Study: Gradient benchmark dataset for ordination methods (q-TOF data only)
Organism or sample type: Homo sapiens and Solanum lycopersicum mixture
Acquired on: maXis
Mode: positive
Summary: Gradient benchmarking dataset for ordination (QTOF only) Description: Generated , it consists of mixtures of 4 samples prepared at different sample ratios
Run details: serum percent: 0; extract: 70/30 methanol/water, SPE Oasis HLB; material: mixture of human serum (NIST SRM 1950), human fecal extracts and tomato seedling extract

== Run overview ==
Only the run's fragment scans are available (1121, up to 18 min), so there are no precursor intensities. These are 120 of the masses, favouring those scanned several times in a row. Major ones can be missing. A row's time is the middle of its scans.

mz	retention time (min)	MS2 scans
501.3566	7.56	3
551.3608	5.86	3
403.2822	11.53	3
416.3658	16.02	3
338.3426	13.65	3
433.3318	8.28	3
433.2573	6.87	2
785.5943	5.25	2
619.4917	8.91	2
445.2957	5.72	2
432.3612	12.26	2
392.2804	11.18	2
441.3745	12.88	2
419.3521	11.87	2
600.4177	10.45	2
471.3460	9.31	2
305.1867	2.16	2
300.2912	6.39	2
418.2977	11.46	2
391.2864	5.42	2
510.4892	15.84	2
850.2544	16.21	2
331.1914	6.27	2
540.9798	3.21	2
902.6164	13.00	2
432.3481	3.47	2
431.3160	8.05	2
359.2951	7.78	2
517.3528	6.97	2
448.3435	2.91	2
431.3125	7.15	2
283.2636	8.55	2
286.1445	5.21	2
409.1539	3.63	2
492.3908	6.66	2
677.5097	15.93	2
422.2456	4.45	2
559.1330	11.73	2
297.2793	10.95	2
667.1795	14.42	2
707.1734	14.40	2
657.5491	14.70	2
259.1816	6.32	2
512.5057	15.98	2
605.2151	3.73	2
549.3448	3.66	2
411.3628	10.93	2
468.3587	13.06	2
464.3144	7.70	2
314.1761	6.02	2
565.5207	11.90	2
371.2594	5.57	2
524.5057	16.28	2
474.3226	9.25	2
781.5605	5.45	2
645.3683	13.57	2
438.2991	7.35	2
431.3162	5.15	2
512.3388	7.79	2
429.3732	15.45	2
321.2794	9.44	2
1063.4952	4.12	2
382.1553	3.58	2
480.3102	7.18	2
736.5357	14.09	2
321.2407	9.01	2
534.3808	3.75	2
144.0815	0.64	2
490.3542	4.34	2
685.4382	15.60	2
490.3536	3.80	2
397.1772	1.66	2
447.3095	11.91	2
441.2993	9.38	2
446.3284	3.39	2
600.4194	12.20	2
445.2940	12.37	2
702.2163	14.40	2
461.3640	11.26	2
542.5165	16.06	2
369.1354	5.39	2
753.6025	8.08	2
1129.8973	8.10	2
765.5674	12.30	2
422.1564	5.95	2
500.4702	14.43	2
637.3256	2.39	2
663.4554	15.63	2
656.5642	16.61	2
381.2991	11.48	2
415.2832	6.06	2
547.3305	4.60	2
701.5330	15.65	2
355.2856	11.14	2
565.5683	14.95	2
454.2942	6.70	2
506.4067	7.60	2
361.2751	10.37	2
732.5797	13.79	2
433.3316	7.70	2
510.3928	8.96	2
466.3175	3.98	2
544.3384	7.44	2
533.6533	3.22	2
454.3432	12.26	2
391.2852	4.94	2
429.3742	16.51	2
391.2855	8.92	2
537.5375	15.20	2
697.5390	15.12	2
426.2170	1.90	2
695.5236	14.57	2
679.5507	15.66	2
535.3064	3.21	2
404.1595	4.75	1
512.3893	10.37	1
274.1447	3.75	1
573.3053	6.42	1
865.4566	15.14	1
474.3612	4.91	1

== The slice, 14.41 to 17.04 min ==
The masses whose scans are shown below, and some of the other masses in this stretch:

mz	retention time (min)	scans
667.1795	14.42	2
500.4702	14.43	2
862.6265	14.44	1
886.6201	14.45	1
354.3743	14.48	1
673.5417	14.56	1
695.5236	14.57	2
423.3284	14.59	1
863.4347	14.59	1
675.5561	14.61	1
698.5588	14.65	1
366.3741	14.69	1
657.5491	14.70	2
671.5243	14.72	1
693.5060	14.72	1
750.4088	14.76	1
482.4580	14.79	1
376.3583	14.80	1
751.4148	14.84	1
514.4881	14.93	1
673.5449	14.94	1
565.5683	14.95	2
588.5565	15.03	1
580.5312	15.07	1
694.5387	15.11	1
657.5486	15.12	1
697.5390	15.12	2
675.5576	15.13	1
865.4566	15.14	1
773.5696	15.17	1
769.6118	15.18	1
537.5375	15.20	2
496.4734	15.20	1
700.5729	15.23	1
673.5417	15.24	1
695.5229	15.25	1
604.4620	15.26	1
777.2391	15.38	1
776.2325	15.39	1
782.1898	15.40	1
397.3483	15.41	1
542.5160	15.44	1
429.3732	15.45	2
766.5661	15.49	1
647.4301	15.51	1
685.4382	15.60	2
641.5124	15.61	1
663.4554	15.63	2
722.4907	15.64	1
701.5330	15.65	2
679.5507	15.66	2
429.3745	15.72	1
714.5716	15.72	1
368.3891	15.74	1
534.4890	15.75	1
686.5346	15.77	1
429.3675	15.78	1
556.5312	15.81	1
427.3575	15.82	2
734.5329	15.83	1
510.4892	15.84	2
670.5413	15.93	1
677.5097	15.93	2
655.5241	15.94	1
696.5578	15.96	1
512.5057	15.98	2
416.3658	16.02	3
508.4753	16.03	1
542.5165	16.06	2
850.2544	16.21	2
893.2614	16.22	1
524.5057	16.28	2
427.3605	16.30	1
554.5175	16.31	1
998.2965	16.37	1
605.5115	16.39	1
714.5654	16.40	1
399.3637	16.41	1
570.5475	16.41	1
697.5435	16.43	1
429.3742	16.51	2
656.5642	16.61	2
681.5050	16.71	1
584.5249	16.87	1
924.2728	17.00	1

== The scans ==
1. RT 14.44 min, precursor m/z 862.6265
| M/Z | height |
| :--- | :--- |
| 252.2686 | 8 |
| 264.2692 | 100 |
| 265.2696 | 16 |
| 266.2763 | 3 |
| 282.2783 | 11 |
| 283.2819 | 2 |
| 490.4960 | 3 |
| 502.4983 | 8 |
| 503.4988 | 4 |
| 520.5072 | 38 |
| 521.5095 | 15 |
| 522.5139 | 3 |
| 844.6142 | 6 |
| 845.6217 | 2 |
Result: Ion C46H88NO13+, likely [M+H]+ of C46H87NO13; structure open. (p = 0.98). Class: Sphingolipids.
Assigned peaks: m/z 844.6142 C46H86NO12+ (H2O lost) | m/z 520.5072 C34H66NO2+ | m/z 502.4983 C34H64NO+ | m/z 282.2783 C18H36NO+ | m/z 264.2692 C18H34N+ | m/z 252.2686 C17H34N+

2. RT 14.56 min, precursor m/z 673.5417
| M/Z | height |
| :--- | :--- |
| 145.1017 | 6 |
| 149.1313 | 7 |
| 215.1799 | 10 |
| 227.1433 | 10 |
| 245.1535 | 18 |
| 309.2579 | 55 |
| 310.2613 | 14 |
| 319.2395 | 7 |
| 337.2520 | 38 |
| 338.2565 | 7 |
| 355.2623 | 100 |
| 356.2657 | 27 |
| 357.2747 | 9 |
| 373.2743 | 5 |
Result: Ion C42H73O6+, likely [M+H]+ of C42H72O6; structure open. (p = 0.96). Class: Steroids and steroid derivatives.
Structure candidates for C42H72O6 [M+H]+, most likely first: CCCCCCC(O)CCCCCCCCCCC(=O)OC1CCC2(C)C(CCC3C2CC(=O)C2(C)C(C(C)CCC(=O)O)CCC32)C1 (in silico) 0.09 | CCCCCCCCC=CCCCCCCCC(=O)OC1CCC2(C)C(C1)CC(O)C1C2CC(O)C2(C)C(C(C)CCC(=O)O)CCC12 0.07 | none of these 0.84
Assigned peaks: m/z 373.2743 C24H37O3+ | m/z 355.2623 C24H35O2+ | m/z 337.2520 C24H33O+ | m/z 309.2579 C23H33+ | m/z 245.1535 C16H21O2+ | m/z 227.1433 C16H19O+ | m/z 215.1799 C16H23+ | m/z 145.1017 C11H13+

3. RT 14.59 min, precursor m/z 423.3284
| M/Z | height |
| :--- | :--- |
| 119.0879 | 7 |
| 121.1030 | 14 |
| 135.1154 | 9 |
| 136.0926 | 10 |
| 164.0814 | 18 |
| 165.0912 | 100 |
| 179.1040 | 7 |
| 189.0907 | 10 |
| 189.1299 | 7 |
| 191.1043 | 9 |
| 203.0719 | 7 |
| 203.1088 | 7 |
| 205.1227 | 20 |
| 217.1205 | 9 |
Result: Ion formula probably C29H43O2+. This scan alone may not settle the call. (p = 0.88).
Structure candidates, most likely first: Vatiquinone, CC(C)=CCCC(C)=CCCC(C)=CCCC(C)(O)CCC1=C(C)C(=O)C(C)=C(C)C1=O as [M+H-H2O]+ 0.22 | CC(C)=CCCC(C)=CC=CC(C)=CCCC1(C)CCc2c(C)c(O)c(C)c(C)c2O1 as [M+H]+ 0.10 | none of these 0.68
Assigned peaks: m/z 205.1227 C13H17O2+ | m/z 189.0907 C12H13O2+ | m/z 165.0912 C10H13O2+

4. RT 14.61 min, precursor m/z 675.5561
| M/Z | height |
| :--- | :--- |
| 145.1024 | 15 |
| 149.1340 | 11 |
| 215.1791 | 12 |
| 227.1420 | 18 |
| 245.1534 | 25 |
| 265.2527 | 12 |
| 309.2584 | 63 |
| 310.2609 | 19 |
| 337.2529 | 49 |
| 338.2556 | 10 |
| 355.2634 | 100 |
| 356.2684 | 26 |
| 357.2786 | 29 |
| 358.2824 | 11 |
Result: No annotation.

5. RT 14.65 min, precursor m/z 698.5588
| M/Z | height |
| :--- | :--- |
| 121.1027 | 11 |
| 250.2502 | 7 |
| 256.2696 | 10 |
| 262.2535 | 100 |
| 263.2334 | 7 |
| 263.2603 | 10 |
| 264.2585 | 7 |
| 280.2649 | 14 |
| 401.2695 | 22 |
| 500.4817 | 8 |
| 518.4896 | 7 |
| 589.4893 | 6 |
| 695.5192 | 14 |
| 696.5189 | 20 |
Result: Ion C40H76NO8+, likely [M+H]+ of C40H75NO8; structure open. (p = 0.95).
Assigned peaks: m/z 500.4817 C34H62NO+ (C6H14O7 lost) | m/z 280.2649 C18H34NO+ | m/z 262.2535 C18H32N+

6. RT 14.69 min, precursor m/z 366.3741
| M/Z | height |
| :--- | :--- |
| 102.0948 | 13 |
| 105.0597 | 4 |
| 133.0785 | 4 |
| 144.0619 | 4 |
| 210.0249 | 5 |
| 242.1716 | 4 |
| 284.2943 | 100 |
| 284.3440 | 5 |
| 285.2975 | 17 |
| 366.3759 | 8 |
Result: Ion C24H48NO+, likely [M+H]+ of C24H47NO; structure open. This scan alone may not settle the call. (p = 0.84).
Structure candidates for C24H47NO [M+H]+, most likely first: N-cyclohexyloctadecanamide, CCCCCCCCCCCCCCCCCC(=O)NC1CCCCC1 0.23 | none of these 0.77
Assigned peaks: m/z 366.3759 C24H48NO+ precursor | m/z 284.2943 C18H38NO+ (C6H10 lost)

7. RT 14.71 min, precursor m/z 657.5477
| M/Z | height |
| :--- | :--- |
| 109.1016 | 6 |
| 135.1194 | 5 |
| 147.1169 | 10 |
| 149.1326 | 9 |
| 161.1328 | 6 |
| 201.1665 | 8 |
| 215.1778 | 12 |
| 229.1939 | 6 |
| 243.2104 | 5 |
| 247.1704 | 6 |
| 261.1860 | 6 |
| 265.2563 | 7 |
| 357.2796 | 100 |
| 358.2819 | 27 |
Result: Ion C42H73O5+, likely [M+H]+ of C42H72O5; structure open. (p = 0.81). Class: Steroids and steroid derivatives.
Assigned peaks: m/z 357.2796 C24H37O2+ | m/z 261.1860 C17H25O2+ | m/z 247.1704 C16H23O2+ | m/z 243.2104 C18H27+ | m/z 161.1328 C12H17+ | m/z 149.1326 C11H17+ | m/z 147.1169 C11H15+ | m/z 109.1016 C8H13+

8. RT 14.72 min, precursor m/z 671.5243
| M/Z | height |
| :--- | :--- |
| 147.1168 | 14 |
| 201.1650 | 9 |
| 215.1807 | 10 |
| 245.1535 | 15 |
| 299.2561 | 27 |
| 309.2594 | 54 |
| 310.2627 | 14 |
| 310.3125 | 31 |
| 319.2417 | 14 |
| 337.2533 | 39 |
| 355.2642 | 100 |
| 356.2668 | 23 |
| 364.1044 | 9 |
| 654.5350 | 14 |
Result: Ion C42H71O6+, likely [M+H]+ of C42H70O6; structure open. (p = 0.86). Class: Steroids and steroid derivatives.
Assigned peaks: m/z 355.2642 C24H35O2+ | m/z 337.2533 C24H33O+ | m/z 319.2417 C24H31+ | m/z 309.2594 C23H33+ | m/z 245.1535 C16H21O2+ | m/z 215.1807 C16H23+ | m/z 201.1650 C15H21+ | m/z 147.1168 C11H15+

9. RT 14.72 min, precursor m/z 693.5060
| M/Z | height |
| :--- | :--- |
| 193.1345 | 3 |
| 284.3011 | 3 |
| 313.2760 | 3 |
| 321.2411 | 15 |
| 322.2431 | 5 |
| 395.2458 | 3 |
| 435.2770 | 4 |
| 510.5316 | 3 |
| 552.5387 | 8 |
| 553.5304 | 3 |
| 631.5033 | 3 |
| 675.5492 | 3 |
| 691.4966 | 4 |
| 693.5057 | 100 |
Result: Appears at about the same time as scan 8, and the two masses fit one molecule, C42H70O6, as [M+H]+ there and [M+Na]+ here. That would make the ion C42H70NaO6+.

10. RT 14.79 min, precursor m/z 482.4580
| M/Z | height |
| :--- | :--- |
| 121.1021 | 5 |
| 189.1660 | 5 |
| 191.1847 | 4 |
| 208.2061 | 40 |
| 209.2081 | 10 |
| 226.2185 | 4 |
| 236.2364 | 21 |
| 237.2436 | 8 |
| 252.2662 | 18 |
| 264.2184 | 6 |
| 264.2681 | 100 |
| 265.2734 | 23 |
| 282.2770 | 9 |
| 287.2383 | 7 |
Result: Tentatively the lipid Cer 30:1;O2 (C30H59NO3, [M+H]+). This scan alone may not settle the call. (p = 0.69).
Assigned peaks: m/z 264.2681 C18H34N+ | m/z 236.2364 C16H30N+ | m/z 208.2061 C14H26N+ | m/z 121.1021 C9H13+

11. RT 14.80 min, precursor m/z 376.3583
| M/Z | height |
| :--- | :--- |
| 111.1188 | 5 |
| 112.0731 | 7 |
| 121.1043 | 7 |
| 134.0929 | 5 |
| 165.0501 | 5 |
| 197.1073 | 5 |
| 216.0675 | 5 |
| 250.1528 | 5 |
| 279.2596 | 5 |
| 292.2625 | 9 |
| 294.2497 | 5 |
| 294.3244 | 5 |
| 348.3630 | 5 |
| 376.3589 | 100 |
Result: Ion formula probably C25H46NO+.

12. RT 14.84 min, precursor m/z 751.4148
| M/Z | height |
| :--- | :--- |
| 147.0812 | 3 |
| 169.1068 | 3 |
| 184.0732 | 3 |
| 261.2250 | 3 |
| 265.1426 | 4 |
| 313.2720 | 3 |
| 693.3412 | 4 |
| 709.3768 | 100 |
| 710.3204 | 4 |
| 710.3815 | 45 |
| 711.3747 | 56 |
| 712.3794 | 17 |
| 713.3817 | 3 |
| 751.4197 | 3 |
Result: Level 4: C42H51FN8O4 | [M+H]+.
Assigned peaks: m/z 711.3747 C39H48FN8O4+ (C3H4 lost) | m/z 709.3768 C40H48FN7O4+•

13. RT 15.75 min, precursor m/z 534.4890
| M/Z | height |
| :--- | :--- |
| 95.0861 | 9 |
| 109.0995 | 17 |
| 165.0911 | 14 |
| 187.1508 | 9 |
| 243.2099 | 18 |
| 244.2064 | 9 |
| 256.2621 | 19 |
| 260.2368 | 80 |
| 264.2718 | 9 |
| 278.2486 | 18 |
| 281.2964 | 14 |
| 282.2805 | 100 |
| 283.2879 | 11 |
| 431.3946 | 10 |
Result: Probably Cer 34:3;O2, C34H63NO3, as [M+H]+. (p = 0.76).
Assigned peaks: m/z 282.2805 C18H36NO+ | m/z 278.2486 C18H32NO+ | m/z 260.2368 C18H30N+ | m/z 244.2064 C17H26N+ | m/z 243.2099 C18H27+ | m/z 165.0911 C10H13O2+ | m/z 95.0861 C7H11+

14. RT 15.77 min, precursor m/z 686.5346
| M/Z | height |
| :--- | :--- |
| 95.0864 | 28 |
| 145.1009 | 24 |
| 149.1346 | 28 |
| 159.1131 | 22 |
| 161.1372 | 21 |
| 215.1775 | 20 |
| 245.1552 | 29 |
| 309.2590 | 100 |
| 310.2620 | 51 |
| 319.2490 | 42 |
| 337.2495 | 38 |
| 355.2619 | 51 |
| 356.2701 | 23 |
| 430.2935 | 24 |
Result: Ion formula C42H72NO6+; adduct and structure open. This scan alone may not settle the call. (p = 0.92).
Assigned peaks: m/z 430.2935 C26H40NO4+ | m/z 356.2701 C24H36O2+• | m/z 355.2619 C24H35O2+ | m/z 319.2490 C17H35O5+ | m/z 309.2590 C23H33+ | m/z 245.1552 C16H21O2+ | m/z 145.1009 C11H13+ | m/z 95.0864 C7H11+

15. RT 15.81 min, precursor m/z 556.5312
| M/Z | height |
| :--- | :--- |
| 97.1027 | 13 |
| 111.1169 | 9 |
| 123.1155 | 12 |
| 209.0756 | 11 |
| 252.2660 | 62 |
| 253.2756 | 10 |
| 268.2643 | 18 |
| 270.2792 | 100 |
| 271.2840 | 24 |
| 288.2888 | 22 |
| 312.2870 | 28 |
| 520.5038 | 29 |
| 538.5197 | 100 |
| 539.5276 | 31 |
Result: Neutral losses: H2O to 538.5197. Small ions: 111.1169 C8H15+.

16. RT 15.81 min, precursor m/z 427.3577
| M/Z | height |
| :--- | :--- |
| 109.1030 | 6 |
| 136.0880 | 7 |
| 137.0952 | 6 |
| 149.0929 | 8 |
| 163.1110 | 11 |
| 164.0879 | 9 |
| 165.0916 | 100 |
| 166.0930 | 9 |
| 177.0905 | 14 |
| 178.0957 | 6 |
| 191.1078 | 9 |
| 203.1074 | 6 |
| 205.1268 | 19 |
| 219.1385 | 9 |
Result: Ion C29H47O2+, likely [M+H]+ of C29H46O2; structure open. This scan alone may not settle the call. (p = 0.71).
Assigned peaks: m/z 219.1385 C14H19O2+ | m/z 203.1074 C13H15O2+ | m/z 191.1078 C12H15O2+ | m/z 177.0905 C11H13O2+ | m/z 165.0916 C10H13O2+ | m/z 163.1110 C11H15O+

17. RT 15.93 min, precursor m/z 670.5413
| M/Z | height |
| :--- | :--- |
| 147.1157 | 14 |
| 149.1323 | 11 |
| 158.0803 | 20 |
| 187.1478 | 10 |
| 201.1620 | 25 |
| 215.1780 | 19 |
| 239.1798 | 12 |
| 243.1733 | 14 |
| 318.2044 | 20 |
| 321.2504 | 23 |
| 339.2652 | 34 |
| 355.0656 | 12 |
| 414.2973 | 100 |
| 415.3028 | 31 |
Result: Small ions: 149.1323 C11H17+.

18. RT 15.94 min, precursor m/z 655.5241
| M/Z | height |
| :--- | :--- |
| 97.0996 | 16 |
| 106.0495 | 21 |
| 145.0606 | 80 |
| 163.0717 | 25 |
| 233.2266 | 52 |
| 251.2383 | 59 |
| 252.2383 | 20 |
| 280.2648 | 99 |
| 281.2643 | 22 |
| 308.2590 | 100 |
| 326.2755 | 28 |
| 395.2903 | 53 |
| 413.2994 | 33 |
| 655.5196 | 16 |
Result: Tentatively CC(C)CCCCCCCCCCCC(=O)OC(CCCCCCCCCCCC(C)C)CC(=O)NCC(=O)NC(CO)C(=O)O or a related isomer (C37H70N2O7, [M+H]+). (p = 0.52). Class: Carboxylic acids and derivatives.
Structure candidates for C37H70N2O7 [M+H]+, most likely first: CC(C)CCCCCCCCCCCC(=O)OC(CCCCCCCCCCCC(C)C)CC(=O)NCC(=O)NC(CO)C(=O)O 0.37 | NAGlySer 15:0/17:0, CCCCCCCCCCCCCCC(=O)OC(CCCCCCCC)CCCCCCCC(=O)NCC(=O)NC(CO)C(=O)O 0.05 | none of these 0.58
Assigned peaks: m/z 655.5196 C37H71N2O7+ precursor | m/z 413.2994 C22H41N2O5+ | m/z 395.2903 C22H39N2O4+ | m/z 308.2590 C19H34NO2+ | m/z 280.2648 C18H34NO+ | m/z 251.2383 C17H31O+ | m/z 233.2266 C17H29+ | m/z 163.0717 C5H11N2O4+ | m/z 145.0606 C5H9N2O3+ | m/z 106.0495 C3H8NO3+

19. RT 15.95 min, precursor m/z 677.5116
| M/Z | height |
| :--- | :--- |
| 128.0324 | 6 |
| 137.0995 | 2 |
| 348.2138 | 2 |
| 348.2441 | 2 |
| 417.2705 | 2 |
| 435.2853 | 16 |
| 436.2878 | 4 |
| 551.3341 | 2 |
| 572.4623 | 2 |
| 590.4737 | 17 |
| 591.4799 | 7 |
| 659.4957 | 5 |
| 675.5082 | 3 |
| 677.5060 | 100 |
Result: Ion C37H70N2NaO7+, likely [M+Na]+ of C37H70N2O7; structure open. (p = 0.87). Class: Carboxylic acids and derivatives. This scan alone may not settle the call.
Structure candidates for C37H70N2O7 [M+Na]+, most likely first: CC(C)CCCCCCCCCCCC(=O)OC(CCCCCCCCCCCC(C)C)CC(=O)NCC(=O)NC(CO)C(=O)O 0.39 | NAGlySer 15:0/17:0, CCCCCCCCCCCCCCC(=O)OC(CCCCCCCC)CCCCCCCC(=O)NCC(=O)NC(CO)C(=O)O 0.06 | CCCC(C)CCCCCCCCCC(CC(=O)NCC(=O)NC(CO)C(=O)O)OC(=O)CCCCCCCCCCCC(C)C 0.04 | none of these 0.51
Assigned peaks: m/z 677.5060 C37H70N2NaO7+ precursor | m/z 659.4957 C37H68N2NaO6+ (H2O lost) | m/z 590.4737 C34H65NNaO5+ (C3H5NO2 lost) | m/z 435.2853 C22H40N2NaO5+ | m/z 348.2138 C18H31NNaO4+ | m/z 128.0324 C3H7NNaO3+

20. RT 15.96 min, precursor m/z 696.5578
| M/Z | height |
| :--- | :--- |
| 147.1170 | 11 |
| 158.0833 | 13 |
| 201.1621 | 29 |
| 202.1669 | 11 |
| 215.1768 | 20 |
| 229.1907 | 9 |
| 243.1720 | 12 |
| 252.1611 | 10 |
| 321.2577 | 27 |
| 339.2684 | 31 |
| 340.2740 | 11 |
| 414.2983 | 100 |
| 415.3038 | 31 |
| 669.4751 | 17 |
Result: Ion formula C44H74NO5+; adduct and structure open. This scan alone may not settle the call.

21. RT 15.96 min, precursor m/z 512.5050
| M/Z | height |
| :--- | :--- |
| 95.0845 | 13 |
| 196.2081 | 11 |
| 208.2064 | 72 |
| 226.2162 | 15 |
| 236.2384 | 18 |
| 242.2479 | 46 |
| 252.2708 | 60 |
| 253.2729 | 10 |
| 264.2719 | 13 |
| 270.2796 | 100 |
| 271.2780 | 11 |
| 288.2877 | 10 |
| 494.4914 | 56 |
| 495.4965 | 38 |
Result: Ion C32H66NO3+, likely [M+H]+ of C32H65NO3; structure open. (p = 0.93). Class: Sphingolipids. This scan alone may not settle the call.
Assigned peaks: m/z 494.4914 C32H64NO2+ (H2O lost) | m/z 270.2796 C17H36NO+ | m/z 242.2479 C15H32NO+ | m/z 236.2384 C16H30N+ | m/z 226.2162 C14H28NO+ | m/z 208.2064 C14H26N+

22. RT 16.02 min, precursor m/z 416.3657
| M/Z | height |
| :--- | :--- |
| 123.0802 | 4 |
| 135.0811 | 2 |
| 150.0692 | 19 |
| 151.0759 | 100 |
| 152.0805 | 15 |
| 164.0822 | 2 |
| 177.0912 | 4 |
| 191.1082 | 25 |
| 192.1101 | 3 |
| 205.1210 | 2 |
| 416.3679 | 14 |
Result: Tentative formulas, best first: C24H51NO2P+ 0.12.

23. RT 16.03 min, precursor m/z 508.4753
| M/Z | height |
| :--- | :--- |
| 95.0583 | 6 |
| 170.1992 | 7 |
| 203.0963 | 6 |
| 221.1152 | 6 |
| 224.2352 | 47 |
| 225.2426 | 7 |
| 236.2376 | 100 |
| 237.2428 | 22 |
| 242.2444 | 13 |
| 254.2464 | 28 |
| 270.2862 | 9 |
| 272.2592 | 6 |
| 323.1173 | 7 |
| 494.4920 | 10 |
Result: Ion formula probably C32H62NO3+. This scan alone may not settle the call.

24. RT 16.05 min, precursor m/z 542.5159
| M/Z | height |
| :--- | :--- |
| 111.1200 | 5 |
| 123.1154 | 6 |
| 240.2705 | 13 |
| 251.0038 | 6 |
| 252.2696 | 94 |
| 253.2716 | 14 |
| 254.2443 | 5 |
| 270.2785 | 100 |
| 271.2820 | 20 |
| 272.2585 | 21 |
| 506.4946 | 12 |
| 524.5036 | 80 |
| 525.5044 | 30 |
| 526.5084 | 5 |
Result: Ion C33H68NO4+, likely [M+H]+ of C33H67NO4; structure open. This scan alone may not settle the call. (p = 0.75).
Assigned peaks: m/z 524.5036 C33H66NO3+ (H2O lost) | m/z 506.4946 C33H64NO2+ (2 H2O lost) | m/z 272.2585 C16H34NO2+ | m/z 270.2785 C17H36NO+ | m/z 252.2696 C17H34N+

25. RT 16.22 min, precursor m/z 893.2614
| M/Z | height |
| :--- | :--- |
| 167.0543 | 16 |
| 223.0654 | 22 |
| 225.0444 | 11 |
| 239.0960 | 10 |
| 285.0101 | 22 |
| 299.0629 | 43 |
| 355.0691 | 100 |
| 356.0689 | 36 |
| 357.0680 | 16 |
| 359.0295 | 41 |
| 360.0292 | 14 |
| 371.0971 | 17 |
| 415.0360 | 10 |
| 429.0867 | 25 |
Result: Likely siloxane background ion. (p = 0.95)

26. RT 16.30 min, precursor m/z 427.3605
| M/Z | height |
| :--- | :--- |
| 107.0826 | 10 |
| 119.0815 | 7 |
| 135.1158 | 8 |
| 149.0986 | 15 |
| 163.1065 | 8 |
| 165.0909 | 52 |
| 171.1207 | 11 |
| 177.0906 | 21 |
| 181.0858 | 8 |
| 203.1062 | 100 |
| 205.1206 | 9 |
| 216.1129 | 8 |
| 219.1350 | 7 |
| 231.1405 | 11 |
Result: Ion formula probably C29H47O2+. This scan alone may not settle the call. (p = 0.88).
Assigned peaks: m/z 203.1062 C13H15O2+ | m/z 177.0906 C11H13O2+ | m/z 165.0909 C10H13O2+

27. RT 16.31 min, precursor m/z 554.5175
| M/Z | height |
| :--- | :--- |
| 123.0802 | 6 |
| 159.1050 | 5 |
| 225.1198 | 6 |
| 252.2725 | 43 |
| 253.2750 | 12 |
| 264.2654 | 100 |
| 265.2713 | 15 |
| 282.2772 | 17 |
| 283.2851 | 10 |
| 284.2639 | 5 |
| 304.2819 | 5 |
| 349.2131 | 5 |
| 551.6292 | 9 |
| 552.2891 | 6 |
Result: Ion formula probably C34H68NO4+. This scan alone may not settle the call. Some main peaks are unassigned, so the spectrum may be mixed.

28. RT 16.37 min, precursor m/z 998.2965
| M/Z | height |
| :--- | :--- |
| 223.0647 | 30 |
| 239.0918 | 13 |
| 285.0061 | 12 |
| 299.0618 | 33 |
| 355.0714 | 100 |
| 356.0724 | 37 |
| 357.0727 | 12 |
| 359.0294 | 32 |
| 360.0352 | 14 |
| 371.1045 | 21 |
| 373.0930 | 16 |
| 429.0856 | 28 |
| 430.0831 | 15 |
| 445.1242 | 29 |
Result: Likely siloxane background ion. (p = 0.95)

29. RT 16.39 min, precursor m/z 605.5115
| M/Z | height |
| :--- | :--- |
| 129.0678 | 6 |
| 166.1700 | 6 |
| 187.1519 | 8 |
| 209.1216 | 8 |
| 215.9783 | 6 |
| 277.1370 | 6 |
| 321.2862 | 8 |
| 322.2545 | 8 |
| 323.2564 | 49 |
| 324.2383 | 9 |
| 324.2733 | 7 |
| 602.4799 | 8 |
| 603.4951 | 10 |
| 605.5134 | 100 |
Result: Ion formula probably C36H70NaO5+. Another ion of the same compound would help confirm this.

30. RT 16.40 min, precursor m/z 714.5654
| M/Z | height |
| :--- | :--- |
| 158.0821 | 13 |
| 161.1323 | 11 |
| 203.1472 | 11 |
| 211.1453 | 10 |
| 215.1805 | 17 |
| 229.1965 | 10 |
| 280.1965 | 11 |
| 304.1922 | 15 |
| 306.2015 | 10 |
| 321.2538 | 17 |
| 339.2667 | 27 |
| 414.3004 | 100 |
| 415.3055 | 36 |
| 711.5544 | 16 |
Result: Ion C44H76NO6+, likely [M+H]+ of C44H75NO6; structure open. (p = 0.87). Class: Steroids and steroid derivatives. This scan alone may not settle the call.
Structure candidates for C44H75NO6 [M+H]+, most likely first: CCCCCCCCC=CCCCCCCCC(=O)OC1CCC2(C)C(CCC3C2CC(O)C2(C)C(C(C)CCC(=O)NCC(=O)O)CCC32)C1 (in silico) 0.12 | none of these 0.88
Assigned peaks: m/z 414.3004 C26H40NO3+ | m/z 304.1922 C18H26NO3+ | m/z 229.1965 C17H25+ | m/z 215.1805 C16H23+ | m/z 161.1323 C12H17+ | m/z 158.0821 C7H12NO3+

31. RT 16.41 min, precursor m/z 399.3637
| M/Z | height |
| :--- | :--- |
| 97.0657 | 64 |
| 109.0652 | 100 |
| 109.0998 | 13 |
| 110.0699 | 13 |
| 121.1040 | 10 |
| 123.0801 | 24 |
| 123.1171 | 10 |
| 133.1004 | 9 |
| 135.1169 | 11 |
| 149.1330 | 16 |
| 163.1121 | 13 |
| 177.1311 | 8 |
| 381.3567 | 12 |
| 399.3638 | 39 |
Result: Tentatively campest-4-en-3-one, CC(C)C(C)CCC(C)C1CCC2C3CCC4=CC(=O)CCC4(C)C3CCC12C (C28H46O, [M+H]+). (p = 0.66). Class: Steroids and steroid derivatives.
Structure candidates for C28H46O [M+H]+, most likely first: campest-4-en-3-one, CC(C)C(C)CCC(C)C1CCC2C3CCC4=CC(=O)CCC4(C)C3CCC12C 0.66 | CCC(C)CCCC(C)C1CCC2C3CCC4=CC(=O)CCC4(C)C3CCC12C 0.03 | none of these 0.31
Assigned peaks: m/z 399.3638 C28H47O+ precursor | m/z 163.1121 C11H15O+ | m/z 149.1330 C11H17+ | m/z 135.1169 C10H15+ | m/z 133.1004 C10H13+ | m/z 123.1171 C9H15+ | m/z 123.0801 C8H11O+ | m/z 109.0652 C7H9O+ | m/z 97.0657 C6H9O+

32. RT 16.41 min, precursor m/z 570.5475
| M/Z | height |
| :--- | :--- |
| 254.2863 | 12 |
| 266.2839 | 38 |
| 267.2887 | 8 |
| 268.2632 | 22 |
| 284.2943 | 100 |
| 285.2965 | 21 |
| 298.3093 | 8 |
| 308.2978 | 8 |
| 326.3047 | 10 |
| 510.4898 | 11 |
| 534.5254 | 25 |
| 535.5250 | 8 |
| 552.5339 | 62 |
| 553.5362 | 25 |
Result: Lipid Cer 35:0;O3 (C35H71NO4, [M+H]+); chains and positions are not fixed. (p = 0.94).
Assigned peaks: m/z 552.5339 C35H70NO3+ (H2O lost) | m/z 534.5254 C35H68NO2+ (2 H2O lost) | m/z 510.4898 C32H64NO3+ (C3H8O lost) | m/z 326.3047 C20H40NO2+ | m/z 298.3093 C19H40NO+ | m/z 284.2943 C18H38NO+ | m/z 268.2632 C17H34NO+ | m/z 266.2839 C18H36N+

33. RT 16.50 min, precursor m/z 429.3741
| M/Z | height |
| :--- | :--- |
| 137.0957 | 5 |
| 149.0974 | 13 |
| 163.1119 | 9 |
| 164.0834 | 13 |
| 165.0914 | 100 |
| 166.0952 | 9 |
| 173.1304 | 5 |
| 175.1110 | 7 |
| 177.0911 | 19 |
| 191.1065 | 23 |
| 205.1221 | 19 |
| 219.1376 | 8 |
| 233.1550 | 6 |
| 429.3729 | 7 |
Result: Ion C29H49O2+, likely [M+H]+ of C29H48O2; structure open. (p = 0.73). Class: Prenol lipids.
Assigned peaks: m/z 429.3729 C29H49O2+ precursor | m/z 233.1550 C15H21O2+ (C14H28 lost) | m/z 219.1376 C14H19O2+ | m/z 205.1221 C13H17O2+ | m/z 191.1065 C12H15O2+ | m/z 177.0911 C11H13O2+ | m/z 175.1110 C12H15O+ | m/z 165.0914 C10H13O2+ | m/z 164.0834 C10H12O2+• | m/z 163.1119 C11H15O+ | m/z 137.0957 C9H13O+

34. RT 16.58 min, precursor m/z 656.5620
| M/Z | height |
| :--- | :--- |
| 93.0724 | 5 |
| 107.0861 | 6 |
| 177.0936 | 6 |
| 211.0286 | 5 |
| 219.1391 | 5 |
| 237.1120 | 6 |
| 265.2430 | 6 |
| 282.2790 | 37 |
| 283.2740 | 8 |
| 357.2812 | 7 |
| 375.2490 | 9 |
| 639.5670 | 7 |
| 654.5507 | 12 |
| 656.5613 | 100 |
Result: Ion formula probably C42H74NO4+. This scan alone may not settle the call.

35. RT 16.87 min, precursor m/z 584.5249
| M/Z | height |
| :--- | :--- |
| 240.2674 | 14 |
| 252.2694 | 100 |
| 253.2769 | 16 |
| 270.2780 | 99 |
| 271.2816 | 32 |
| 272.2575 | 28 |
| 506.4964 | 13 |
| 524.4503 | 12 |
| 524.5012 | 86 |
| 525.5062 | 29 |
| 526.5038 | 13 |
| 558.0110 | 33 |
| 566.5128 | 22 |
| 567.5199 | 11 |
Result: Neutral losses: H2O to 566.5128, C2H4O2 to 524.5012.

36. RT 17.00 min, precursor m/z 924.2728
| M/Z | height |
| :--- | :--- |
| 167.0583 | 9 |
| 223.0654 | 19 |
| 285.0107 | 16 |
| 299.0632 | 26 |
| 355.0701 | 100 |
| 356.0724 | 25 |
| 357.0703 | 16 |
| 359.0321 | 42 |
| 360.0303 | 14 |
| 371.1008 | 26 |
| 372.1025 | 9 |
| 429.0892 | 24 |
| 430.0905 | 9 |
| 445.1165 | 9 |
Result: Likely siloxane background ion. (p = 0.95)

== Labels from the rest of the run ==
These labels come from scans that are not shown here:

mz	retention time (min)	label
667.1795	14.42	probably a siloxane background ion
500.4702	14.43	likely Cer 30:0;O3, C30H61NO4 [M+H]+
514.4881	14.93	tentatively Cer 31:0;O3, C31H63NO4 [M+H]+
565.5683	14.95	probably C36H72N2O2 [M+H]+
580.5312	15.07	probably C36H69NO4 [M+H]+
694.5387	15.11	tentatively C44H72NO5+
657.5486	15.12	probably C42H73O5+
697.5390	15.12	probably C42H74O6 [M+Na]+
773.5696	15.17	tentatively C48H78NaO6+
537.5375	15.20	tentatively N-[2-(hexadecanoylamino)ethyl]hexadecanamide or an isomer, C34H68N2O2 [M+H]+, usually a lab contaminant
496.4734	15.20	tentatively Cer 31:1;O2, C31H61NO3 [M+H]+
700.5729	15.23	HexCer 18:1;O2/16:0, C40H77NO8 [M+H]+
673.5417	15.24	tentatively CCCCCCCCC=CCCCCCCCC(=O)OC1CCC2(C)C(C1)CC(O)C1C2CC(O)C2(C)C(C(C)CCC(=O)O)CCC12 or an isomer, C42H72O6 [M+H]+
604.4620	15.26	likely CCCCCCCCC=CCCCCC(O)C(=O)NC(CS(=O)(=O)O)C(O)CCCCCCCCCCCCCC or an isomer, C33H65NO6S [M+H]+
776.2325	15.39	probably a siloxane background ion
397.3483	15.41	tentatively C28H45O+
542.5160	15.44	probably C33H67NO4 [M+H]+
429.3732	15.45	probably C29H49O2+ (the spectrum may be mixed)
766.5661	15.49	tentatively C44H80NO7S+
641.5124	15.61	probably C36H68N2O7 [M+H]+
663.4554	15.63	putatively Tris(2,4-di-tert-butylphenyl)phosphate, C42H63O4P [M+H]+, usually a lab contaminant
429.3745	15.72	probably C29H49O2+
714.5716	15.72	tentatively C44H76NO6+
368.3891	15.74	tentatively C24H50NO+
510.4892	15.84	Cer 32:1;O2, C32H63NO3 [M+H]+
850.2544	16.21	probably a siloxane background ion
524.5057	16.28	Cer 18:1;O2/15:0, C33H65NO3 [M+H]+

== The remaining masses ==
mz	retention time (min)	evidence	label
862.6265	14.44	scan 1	probably C46H87NO13 [M+H]+
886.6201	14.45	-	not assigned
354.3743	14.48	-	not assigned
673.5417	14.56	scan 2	probably C42H72O6 [M+H]+
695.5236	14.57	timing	probably [M+Na]+ of the molecule that gives 673.5417 (C42H72O6)
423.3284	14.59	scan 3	tentatively C29H43O2+
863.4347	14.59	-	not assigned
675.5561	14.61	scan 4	not assigned
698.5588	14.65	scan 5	probably C40H75NO8 [M+H]+
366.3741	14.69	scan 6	probably C24H47NO [M+H]+
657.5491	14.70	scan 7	probably C42H72O5 [M+H]+
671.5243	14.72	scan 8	probably C42H70O6 [M+H]+
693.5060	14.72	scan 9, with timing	probably [M+Na]+ of the molecule that gives 671.5243 (C42H70O6)
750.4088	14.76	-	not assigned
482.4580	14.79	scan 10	tentatively Cer 30:1;O2, C30H59NO3 [M+H]+
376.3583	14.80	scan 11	tentatively C25H46NO+
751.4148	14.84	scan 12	probably C42H51FN8O4 [M+H]+
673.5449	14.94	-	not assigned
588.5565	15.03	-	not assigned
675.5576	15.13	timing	probably [M+H]+ of the molecule that gives 697.5390 (C42H74O6)
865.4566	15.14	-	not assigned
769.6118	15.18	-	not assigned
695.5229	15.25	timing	probably [M+Na]+ of the molecule that gives 673.5417 (C42H72O6)
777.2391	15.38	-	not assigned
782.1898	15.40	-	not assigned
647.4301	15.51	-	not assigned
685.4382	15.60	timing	probably [M+Na]+ of the molecule that gives 663.4554 (putatively Tris(2,4-di-tert-butylphenyl)phosphate), usually a lab contaminant
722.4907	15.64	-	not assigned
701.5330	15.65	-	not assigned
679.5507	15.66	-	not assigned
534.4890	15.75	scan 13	likely Cer 34:3;O2, C34H63NO3 [M+H]+
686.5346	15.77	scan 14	probably C42H72NO6+
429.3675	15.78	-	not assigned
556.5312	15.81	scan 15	not assigned
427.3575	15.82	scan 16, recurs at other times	probably C29H46O2 [M+H]+ (perhaps background, or a peak's tail)
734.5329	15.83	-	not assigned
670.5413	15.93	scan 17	not assigned
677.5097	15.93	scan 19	probably C37H70N2O7 [M+Na]+
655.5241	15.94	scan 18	tentatively CC(C)CCCCCCCCCCCC(=O)OC(CCCCCCCCCCCC(C)C)CC(=O)NCC(=O)NC(CO)C(=O)O or an isomer, C37H70N2O7 [M+H]+
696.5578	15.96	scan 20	probably C44H74NO5+
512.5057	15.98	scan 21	probably C32H65NO3 [M+H]+
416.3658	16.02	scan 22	not assigned
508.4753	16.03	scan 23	tentatively C32H62NO3+
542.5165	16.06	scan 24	probably C33H67NO4 [M+H]+
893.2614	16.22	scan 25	probably a siloxane background ion
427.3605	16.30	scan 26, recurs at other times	tentatively C29H47O2+ (perhaps background, or a peak's tail)
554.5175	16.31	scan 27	tentatively C34H68NO4+ (the spectrum may be mixed)
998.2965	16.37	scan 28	probably a siloxane background ion
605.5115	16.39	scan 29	tentatively C36H70NaO5+
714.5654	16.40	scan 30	probably C44H75NO6 [M+H]+
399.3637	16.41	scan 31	tentatively campest-4-en-3-one, C28H46O [M+H]+
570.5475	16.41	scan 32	Cer 35:0;O3, C35H71NO4 [M+H]+
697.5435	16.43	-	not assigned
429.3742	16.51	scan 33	probably C29H48O2 [M+H]+
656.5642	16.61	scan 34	tentatively C42H74NO4+
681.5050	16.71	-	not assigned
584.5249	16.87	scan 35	not assigned
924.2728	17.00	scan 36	probably a siloxane background ion

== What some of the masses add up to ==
- At 14.56 min, 2 masses probably come from one molecule, C42H72O6: 673.5417 [M+H]+ and 695.5236 [M+Na]+.
- At 14.72 min, 2 masses probably come from one molecule, C42H70O6: 671.5243 [M+H]+ and 693.5060 [M+Na]+.
- At 15.12 min, 2 masses probably come from one molecule, C42H74O6: 697.5390 [M+Na]+ and 675.5576 [M+H]+.
- At 15.24 min, 2 masses probably come from one molecule, tentatively CCCCCCCCC=CCCCCCCCC(=O)OC1CCC2(C)C(C1)CC(O)C1C2CC(O)C2(C)C(C(C)CCC(=O)O)CCC12 or an isomer (C42H72O6): 673.5417 [M+H]+ and 695.5229 [M+Na]+.
- At 15.63 min, 2 masses probably come from one molecule, putatively Tris(2,4-di-tert-butylphenyl)phosphate (C42H63O4P), usually a lab contaminant: 663.4554 [M+H]+ and 685.4382 [M+Na]+.